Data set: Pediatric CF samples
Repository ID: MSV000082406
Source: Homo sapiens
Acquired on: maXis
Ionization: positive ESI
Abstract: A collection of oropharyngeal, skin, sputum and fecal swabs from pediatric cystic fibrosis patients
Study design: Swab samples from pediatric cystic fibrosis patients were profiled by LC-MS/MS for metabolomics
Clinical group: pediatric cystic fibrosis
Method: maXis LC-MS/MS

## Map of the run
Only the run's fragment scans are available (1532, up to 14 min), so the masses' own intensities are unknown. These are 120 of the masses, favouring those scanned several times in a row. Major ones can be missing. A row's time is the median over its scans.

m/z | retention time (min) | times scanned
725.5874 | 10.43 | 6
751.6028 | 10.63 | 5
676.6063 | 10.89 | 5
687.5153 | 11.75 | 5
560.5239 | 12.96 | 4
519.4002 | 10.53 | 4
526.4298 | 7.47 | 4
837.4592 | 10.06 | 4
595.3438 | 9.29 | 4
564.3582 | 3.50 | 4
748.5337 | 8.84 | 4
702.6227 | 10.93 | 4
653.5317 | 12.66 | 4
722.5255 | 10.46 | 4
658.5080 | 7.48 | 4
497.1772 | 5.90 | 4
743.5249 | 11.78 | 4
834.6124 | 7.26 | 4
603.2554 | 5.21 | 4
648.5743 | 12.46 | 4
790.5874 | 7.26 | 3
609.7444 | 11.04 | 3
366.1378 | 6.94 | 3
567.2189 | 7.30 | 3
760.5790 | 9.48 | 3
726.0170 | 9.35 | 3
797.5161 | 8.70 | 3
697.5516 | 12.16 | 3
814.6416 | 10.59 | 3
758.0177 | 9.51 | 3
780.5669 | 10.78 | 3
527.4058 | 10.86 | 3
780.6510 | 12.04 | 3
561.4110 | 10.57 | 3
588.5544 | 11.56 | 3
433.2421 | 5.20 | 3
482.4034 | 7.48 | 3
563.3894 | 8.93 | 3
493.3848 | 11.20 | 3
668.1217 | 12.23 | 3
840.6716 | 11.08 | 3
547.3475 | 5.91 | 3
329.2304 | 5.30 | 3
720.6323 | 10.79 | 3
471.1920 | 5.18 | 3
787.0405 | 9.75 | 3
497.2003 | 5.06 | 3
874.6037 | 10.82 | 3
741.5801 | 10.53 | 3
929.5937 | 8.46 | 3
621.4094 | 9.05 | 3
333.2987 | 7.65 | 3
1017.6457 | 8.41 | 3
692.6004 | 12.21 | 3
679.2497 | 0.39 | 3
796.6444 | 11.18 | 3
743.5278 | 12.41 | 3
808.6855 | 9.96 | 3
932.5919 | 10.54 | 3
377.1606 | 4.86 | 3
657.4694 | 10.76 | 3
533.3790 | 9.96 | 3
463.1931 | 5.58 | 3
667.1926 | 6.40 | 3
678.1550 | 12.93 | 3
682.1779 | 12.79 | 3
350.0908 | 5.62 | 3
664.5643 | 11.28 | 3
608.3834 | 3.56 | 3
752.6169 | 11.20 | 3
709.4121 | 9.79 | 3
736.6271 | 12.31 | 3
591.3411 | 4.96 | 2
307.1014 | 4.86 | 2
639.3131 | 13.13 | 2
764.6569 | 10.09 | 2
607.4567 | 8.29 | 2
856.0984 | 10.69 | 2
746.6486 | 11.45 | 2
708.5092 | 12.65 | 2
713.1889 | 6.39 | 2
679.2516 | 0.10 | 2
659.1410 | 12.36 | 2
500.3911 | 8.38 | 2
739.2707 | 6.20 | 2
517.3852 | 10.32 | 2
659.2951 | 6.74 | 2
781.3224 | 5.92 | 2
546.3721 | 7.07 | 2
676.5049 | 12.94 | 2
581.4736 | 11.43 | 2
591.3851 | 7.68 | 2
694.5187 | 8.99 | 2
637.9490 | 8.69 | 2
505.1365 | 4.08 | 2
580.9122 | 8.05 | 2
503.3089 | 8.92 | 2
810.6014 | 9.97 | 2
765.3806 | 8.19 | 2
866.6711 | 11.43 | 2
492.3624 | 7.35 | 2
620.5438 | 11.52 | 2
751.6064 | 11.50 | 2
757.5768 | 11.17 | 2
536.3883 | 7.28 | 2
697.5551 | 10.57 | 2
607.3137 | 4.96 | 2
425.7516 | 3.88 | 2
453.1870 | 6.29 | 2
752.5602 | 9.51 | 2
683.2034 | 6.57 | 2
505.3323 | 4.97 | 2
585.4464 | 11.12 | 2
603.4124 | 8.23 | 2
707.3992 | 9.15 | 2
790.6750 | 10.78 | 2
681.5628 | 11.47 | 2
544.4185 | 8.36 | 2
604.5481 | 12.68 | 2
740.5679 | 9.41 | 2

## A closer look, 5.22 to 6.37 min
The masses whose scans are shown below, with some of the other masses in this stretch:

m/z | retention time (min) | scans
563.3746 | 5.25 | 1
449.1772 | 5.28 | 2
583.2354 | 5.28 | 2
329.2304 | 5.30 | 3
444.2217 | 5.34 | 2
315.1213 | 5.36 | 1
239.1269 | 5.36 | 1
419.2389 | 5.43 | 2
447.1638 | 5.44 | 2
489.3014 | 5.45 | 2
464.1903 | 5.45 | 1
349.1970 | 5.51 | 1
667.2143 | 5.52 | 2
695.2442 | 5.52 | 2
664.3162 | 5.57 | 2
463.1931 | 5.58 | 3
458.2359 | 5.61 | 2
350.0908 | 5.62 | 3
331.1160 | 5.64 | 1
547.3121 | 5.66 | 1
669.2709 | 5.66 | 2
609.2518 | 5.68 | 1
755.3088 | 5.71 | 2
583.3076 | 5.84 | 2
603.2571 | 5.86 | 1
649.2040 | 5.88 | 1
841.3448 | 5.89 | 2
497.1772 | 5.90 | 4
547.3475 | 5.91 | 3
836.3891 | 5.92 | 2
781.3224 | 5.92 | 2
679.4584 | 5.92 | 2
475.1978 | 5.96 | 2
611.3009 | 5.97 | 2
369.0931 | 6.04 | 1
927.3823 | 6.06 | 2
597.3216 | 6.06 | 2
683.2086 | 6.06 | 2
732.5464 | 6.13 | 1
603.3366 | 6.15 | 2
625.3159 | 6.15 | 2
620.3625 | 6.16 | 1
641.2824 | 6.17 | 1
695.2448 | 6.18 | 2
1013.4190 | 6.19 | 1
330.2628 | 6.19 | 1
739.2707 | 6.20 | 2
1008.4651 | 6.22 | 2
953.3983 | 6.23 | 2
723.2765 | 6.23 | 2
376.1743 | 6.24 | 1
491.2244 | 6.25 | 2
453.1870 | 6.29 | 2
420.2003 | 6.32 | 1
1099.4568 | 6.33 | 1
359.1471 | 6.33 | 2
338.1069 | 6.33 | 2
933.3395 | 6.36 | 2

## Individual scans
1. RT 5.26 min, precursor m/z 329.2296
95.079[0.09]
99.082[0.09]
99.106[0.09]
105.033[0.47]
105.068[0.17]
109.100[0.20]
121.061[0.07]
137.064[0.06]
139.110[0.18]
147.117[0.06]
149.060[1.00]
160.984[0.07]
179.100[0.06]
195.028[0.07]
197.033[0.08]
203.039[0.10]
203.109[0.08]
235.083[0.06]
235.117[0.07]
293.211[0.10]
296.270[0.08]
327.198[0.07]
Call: C18H33O5+; most likely C18H32O5 as [M+H]+. No structure assigned. A better scan would help confirm this.
Fragment ions: m/z 293.211 C18H29O3+ (2 H2O lost); m/z 149.060 C9H9O2+; m/z 147.117 C11H15+; m/z 109.100 C8H13+; m/z 105.033 C7H5O+

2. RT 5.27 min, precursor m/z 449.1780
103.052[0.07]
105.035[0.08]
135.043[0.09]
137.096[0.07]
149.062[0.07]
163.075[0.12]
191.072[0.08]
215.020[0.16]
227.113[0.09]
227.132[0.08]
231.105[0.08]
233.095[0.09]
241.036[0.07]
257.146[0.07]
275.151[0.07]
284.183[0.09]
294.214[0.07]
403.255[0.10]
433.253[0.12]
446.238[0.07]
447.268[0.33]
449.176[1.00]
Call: Tentative composition C21H30NaO9+. A better scan would help confirm this.

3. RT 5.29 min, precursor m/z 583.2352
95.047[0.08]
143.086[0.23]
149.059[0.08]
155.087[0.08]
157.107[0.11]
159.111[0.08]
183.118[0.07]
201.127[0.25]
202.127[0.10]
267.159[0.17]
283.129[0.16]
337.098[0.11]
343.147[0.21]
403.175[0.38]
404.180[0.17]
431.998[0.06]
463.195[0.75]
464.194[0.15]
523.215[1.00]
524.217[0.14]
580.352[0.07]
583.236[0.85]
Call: Tentative composition C26H40NaO13+. A better scan would help confirm this.
Fragment ions: m/z 583.236 precursor; m/z 337.098 C9H21O13+; m/z 283.129 C16H20NaO3+; m/z 267.159 C15H23O4+; m/z 201.127 C14H17O+; m/z 149.059 C9H9O2+

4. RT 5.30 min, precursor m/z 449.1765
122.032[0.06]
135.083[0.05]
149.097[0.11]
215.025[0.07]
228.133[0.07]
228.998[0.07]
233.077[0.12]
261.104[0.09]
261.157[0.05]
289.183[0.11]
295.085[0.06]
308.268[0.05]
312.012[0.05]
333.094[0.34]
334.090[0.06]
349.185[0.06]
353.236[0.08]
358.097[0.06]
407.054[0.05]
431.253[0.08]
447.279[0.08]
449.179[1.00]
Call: Tentative composition C21H30NaO9+. A better scan would help confirm this.

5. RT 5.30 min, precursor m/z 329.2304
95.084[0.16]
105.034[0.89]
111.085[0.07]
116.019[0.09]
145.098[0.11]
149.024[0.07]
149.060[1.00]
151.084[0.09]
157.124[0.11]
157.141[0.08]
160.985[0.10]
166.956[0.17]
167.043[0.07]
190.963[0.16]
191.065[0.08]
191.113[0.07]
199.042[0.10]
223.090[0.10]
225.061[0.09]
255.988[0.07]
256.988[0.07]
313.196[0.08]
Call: Tentative composition C18H33O5+. A better scan would help confirm this.
Fragment ions: m/z 149.060 C9H9O2+; m/z 105.034 C7H5O+

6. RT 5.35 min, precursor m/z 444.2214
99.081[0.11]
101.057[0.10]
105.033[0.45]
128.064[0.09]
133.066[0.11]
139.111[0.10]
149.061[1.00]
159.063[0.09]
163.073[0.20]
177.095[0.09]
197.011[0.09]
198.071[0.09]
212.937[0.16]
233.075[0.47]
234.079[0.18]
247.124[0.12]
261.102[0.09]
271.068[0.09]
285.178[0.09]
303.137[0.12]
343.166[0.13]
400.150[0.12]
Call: Tentative composition C21H34NO9+. A better scan would help confirm this.

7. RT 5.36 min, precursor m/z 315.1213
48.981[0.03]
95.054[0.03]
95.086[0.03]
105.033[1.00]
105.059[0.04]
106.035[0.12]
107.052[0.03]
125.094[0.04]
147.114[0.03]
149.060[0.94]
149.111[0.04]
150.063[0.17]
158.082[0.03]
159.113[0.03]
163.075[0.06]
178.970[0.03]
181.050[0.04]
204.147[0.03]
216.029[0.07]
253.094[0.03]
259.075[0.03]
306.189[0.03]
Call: Likely Diethylene glycol dibenzoate, O=C(OCCOCCOC(=O)c1ccccc1)c1ccccc1 or a close isomer (C18H18O5, [M+H]+). Class: Benzene and substituted derivatives.
Possible structures for C18H18O5 [M+H]+ (probability): Diethylene glycol dibenzoate, O=C(OCCOCCOC(=O)c1ccccc1)c1ccccc1 (47%); not listed (53%)
Fragment ions: m/z 181.050 C9H9O4+; m/z 163.075 C10H11O2+; m/z 149.060 C9H9O2+; m/z 105.033 C7H5O+

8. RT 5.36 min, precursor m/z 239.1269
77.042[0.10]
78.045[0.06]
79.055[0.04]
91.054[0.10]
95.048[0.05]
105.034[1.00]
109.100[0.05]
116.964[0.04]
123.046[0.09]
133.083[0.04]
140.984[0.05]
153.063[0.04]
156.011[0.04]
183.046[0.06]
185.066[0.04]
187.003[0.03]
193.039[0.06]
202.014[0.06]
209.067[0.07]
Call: C13H19O4+; most likely C13H18O4 as [M+H]+. No structure assigned. Class: Benzene and substituted derivatives.
Possible structures for C13H18O4 [M+H]+ (probability): CCC(O)COCCOC(=O)c1ccccc1 (in silico) (9%); 3-hydroperoxyhexyl benzoate, CCCC(CCOC(=O)c1ccccc1)OO (4%); not listed (87%)
Fragment ions: m/z 109.100 C8H13+; m/z 105.034 C7H5O+; m/z 95.048 C6H7O+; m/z 91.054 C7H7+

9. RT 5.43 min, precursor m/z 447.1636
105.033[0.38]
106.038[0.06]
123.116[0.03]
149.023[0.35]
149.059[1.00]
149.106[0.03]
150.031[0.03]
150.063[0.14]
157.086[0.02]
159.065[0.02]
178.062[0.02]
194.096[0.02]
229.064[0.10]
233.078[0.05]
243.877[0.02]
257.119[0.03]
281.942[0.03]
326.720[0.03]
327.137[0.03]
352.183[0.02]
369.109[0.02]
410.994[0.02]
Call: Ion formula C23H27O9+; adduct and structure open. This ion alone may not settle the call.
Fragment ions: m/z 229.064 C17H9O+; m/z 149.059 C9H9O2+; m/z 149.023 C8H5O3+; m/z 105.033 C7H5O+

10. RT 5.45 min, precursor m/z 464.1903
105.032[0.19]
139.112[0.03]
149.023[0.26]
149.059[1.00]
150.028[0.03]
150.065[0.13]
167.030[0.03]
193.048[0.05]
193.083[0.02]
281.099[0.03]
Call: C23H30NO9+; most likely C23H26O9 as [M+NH4]+. No structure assigned. Class: Benzene and substituted derivatives.
Possible structures for C23H26O9 [M+NH4]+ (probability): O=C(OCCOCCOC(=O)c1ccccc1C(=O)OCCOCCO)c1ccccc1 (in silico) (23%); not listed (77%)
Fragment ions: m/z 193.048 C10H9O4+; m/z 149.059 C9H9O2+; m/z 149.023 C8H5O3+; m/z 105.032 C7H5O+

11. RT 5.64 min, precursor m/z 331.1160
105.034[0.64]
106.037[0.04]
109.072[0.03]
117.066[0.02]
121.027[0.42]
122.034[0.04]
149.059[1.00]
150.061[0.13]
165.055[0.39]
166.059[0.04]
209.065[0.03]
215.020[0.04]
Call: C18H19O6+; most likely C18H18O6 as [M+H]+. No structure assigned. Class: Benzene and substituted derivatives.
Possible structures for C18H18O6 [M+H]+ (probability): O=C(OCCOCCOC(=O)c1ccc(O)cc1)c1ccccc1 (in silico) (17%); O=C(OCCOCCOC(=O)c1ccccc1O)c1ccccc1 (in silico) (6%); not listed (77%)
Fragment ions: m/z 165.055 C9H9O3+; m/z 149.059 C9H9O2+; m/z 121.027 C7H5O2+; m/z 105.034 C7H5O+

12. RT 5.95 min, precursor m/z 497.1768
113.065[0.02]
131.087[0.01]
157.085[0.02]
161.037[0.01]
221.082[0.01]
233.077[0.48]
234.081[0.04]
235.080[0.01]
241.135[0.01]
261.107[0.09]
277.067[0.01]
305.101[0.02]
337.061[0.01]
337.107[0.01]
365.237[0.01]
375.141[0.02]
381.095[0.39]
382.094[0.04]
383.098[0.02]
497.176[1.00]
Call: C25H30NaO9+; most likely C25H30O9 as [M+Na]+. No structure assigned. Class: Benzene and substituted derivatives.
Fragment ions: m/z 497.176 precursor; m/z 381.095 C19H18NaO7+; m/z 305.101 C16H17O6+; m/z 233.077 C11H14NaO4+; m/z 157.085 C8H13O3+

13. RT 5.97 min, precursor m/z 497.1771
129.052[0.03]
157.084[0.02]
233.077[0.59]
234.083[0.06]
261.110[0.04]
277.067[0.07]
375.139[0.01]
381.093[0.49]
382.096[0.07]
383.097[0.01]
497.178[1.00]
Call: C25H30NaO9+; most likely C25H30O9 as [M+Na]+. No structure assigned. Class: Benzene and substituted derivatives.
Fragment ions: m/z 497.178 precursor; m/z 381.093 C19H18NaO7+; m/z 277.067 C12H14NaO6+; m/z 233.077 C11H14NaO4+; m/z 129.052 C4H10NaO3+

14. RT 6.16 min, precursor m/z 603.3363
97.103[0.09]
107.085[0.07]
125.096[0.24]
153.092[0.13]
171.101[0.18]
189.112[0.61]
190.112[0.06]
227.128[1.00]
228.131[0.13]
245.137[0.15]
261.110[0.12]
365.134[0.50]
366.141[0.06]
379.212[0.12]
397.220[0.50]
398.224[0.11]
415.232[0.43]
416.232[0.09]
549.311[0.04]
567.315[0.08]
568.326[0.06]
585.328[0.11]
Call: Tentative composition C30H51O12+.
Fragment ions: m/z 585.328 C30H49O11+ (H2O lost); m/z 567.315 C30H47O10+ (2 H2O lost); m/z 415.232 C21H35O8+; m/z 397.220 C21H33O7+; m/z 379.212 C21H31O6+; m/z 245.137 C12H21O5+; m/z 227.128 C12H19O4+; m/z 189.112 C9H17O4+; m/z 171.101 C9H15O3+; m/z 125.096 C8H13O+; m/z 107.085 C8H11+

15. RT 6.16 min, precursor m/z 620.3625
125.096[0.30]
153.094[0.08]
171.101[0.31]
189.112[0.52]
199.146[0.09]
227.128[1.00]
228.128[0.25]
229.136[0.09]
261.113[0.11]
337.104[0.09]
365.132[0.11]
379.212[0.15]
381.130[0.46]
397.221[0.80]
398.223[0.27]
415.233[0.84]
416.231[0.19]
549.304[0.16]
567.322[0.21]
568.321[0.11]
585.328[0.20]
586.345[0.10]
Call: Tentative composition C30H54NO12+.
Fragment ions: m/z 585.328 C30H49O11+ (H2O + NH3 lost); m/z 568.321 C30H48O10+•; m/z 549.304 C30H45O9+; m/z 415.233 C21H35O8+; m/z 397.221 C21H33O7+; m/z 365.132 C14H23NO10+•; m/z 261.113 C18H15NO+•; m/z 227.128 C12H19O4+; m/z 189.112 C9H17O4+; m/z 171.101 C9H15O3+; m/z 125.096 C8H13O+

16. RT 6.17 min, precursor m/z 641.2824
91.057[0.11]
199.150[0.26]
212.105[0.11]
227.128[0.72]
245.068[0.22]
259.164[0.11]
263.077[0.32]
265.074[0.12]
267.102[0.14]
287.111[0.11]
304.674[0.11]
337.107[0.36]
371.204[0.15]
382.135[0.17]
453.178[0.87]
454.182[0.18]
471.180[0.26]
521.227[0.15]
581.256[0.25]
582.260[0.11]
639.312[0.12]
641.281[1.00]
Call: Formula: undetermined. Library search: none.

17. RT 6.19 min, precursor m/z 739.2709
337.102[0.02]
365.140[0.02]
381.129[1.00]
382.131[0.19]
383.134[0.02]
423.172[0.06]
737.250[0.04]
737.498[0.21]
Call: Ion formula C40H44NaO12+; adduct and structure open.
Fragment ions: m/z 423.172 C30H24NaO+; m/z 381.129 C20H22NaO6+

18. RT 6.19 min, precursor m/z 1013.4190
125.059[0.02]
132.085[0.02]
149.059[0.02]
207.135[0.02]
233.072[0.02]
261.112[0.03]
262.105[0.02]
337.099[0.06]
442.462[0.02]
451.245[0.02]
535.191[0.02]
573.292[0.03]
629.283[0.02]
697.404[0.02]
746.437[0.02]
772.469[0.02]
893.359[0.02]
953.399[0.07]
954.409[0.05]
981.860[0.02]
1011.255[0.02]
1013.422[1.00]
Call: Tentative composition C46H70NaO23+. A better scan would help confirm this.
Fragment ions: m/z 1013.422 precursor; m/z 954.409 C46H66O21+•; m/z 697.404 C44H57O7+; m/z 629.283 C23H49O19+; m/z 573.292 C28H45O12+; m/z 261.112 C15H17O4+; m/z 207.135 C11H20NaO2+; m/z 149.059 C9H9O2+; m/z 125.059 C7H9O2+

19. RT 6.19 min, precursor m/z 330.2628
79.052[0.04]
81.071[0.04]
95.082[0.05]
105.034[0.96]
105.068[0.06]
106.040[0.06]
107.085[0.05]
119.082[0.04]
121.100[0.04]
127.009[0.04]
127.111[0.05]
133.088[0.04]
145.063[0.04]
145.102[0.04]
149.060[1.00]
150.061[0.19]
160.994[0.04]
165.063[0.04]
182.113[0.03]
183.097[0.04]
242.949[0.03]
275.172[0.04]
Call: Tentative composition C18H36NO4+.
Fragment ions: m/z 149.060 C9H9O2+; m/z 127.111 C8H15O+; m/z 107.085 C8H11+; m/z 105.034 C7H5O+

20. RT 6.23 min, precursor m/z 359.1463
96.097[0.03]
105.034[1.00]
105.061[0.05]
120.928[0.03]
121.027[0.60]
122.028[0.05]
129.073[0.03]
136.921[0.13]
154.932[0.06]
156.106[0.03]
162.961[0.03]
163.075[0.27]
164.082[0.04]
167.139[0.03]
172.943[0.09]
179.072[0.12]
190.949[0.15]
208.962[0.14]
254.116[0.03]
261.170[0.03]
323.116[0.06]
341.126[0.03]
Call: C20H23O6+; most likely C20H22O6 as [M+H]+. No structure assigned. A better scan would help confirm this.
Fragment ions: m/z 163.075 C10H11O2+; m/z 121.027 C7H5O2+; m/z 105.034 C7H5O+

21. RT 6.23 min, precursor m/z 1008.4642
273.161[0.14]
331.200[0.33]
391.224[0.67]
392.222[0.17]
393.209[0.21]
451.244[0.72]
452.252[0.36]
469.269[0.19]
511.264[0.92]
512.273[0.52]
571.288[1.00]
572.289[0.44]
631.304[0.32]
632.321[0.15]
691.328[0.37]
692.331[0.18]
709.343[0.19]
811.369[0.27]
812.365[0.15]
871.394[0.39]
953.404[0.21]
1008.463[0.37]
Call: Tentative composition C46H74NO23+. This ion alone may not settle the call.
Fragment ions: m/z 1008.463 precursor; m/z 953.404 C42H67NO23+•; m/z 871.394 C42H63O19+; m/z 812.365 C39H58NO17+; m/z 811.369 C40H59O17+; m/z 709.343 C36H53O14+; m/z 691.328 C36H51O13+; m/z 571.288 C32H43O9+; m/z 512.273 C30H40O7+•; m/z 511.264 C37H35O2+; m/z 452.252 C28H36O5+•; m/z 451.244 C28H35O5+; m/z 393.209 C18H33O9+; m/z 392.222 C25H30NO3+; m/z 391.224 C26H31O3+

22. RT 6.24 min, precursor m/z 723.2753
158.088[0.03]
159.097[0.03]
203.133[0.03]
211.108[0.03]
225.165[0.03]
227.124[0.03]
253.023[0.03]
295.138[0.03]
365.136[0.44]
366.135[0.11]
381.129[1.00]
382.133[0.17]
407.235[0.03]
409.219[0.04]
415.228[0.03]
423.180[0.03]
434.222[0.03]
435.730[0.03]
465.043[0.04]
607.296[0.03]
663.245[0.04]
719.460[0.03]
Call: Tentative composition C40H44NaO11+. A better scan would help confirm this.
Fragment ions: m/z 409.219 C20H34NaO7+; m/z 381.129 C20H22NaO6+

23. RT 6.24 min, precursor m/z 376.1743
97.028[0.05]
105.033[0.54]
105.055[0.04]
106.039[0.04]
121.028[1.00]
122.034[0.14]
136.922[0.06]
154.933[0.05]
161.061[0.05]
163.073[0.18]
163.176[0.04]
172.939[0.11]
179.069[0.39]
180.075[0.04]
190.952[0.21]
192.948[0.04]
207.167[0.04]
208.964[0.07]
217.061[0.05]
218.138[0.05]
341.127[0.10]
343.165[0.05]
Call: Tentative composition C20H26NO6+.
Fragment ions: m/z 218.138 C10H20NO4+; m/z 179.069 C10H11O3+; m/z 121.028 C7H5O2+; m/z 105.055 C4H9O3+; m/z 105.033 C7H5O+; m/z 97.028 C5H5O2+

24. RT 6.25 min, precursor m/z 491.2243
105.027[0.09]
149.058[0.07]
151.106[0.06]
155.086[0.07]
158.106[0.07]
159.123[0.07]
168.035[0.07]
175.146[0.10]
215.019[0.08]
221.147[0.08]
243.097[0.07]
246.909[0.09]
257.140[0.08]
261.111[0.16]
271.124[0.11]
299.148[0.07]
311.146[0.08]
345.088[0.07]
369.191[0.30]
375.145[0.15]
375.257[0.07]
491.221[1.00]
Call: Formula: undetermined. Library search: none.

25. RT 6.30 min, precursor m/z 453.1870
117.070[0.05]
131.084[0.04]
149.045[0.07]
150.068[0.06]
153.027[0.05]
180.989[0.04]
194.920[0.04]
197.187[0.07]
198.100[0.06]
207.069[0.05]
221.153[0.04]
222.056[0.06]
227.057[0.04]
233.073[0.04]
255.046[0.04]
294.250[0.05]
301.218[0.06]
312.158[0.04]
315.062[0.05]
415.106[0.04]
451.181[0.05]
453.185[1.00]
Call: Tentative composition C24H30NaO7+. This ion alone may not settle the call.

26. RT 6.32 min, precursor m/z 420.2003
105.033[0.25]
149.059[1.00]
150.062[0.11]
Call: Likely 2-[2-[2-(2-benzoyloxyethoxy)ethoxy]ethoxy]ethyl benzoate, O=C(OCCOCCOCCOCCOC(=O)c1ccccc1)c1ccccc1 (C22H26O7, [M+NH4]+). Class: Benzene and substituted derivatives.
Possible structures for C22H26O7 [M+NH4]+ (probability): 2-[2-[2-(2-benzoyloxyethoxy)ethoxy]ethoxy]ethyl benzoate, O=C(OCCOCCOCCOCCOC(=O)c1ccccc1)c1ccccc1 (77%); not listed (23%)
Fragment ions: m/z 149.059 C9H9O2+ (piece *CCOC(=O)c1ccccc1); m/z 105.033 C7H5O+ benzoyl

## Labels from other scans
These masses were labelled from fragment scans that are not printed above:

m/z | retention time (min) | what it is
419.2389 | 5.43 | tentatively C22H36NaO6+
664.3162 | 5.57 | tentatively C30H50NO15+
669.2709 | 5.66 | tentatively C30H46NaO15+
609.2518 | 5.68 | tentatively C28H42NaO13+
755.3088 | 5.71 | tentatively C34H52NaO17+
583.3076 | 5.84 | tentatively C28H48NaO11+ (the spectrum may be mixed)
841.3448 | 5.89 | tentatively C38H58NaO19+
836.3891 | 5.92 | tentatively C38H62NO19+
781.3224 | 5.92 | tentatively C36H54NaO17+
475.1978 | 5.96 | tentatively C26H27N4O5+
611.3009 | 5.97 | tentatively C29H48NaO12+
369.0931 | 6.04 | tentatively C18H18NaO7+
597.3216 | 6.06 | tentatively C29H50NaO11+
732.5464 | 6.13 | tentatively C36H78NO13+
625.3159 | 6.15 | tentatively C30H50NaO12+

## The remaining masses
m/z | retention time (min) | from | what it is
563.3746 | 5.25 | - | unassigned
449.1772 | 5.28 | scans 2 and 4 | tentatively C21H30NaO9+
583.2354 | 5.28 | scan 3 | tentatively C26H40NaO13+
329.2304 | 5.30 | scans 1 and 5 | probably C18H32O5 [M+H]+
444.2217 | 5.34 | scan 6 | tentatively C21H34NO9+
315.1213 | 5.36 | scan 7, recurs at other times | likely Diethylene glycol dibenzoate or an isomer, C18H18O5 [M+H]+, usually a lab contaminant (perhaps background, or a peak's tail)
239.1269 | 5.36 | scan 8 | probably C13H18O4 [M+H]+
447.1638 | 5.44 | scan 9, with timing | probably [M+H]+ of the molecule that gives 464.1903 (C23H26O9)
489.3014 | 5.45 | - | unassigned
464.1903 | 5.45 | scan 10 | probably C23H26O9 [M+NH4]+
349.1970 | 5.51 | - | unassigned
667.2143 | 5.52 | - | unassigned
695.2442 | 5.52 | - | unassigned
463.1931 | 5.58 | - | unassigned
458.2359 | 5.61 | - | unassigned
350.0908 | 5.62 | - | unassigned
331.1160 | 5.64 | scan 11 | probably C18H18O6 [M+H]+
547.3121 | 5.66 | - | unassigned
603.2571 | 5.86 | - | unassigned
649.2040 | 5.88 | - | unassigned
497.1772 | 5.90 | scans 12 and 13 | probably C25H30O9 [M+Na]+
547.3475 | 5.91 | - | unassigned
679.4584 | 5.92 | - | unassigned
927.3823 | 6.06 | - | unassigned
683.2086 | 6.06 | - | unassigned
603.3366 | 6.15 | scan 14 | tentatively C30H51O12+
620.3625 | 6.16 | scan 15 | tentatively C30H54NO12+
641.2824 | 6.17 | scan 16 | unassigned
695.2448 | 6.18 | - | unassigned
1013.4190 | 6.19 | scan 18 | tentatively C46H70NaO23+
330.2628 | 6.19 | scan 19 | tentatively C18H36NO4+
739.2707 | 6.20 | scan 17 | C40H44NaO12+
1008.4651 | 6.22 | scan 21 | tentatively C46H74NO23+
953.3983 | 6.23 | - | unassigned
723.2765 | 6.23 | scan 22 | tentatively C40H44NaO11+
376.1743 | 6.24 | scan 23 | tentatively C20H26NO6+
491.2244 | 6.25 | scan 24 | unassigned
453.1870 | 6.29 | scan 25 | tentatively C24H30NaO7+
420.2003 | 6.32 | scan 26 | likely 2-[2-[2-(2-benzoyloxyethoxy)ethoxy]ethoxy]ethyl benzoate, C22H26O7 [M+NH4]+, usually a lab contaminant
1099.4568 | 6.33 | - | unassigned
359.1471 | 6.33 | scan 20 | probably C20H22O6 [M+H]+
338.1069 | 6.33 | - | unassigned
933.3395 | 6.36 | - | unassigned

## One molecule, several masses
- At 5.45 min, 2 masses probably come from one molecule, C23H26O9: 464.1903 [M+NH4]+ and 447.1638 [M+H]+.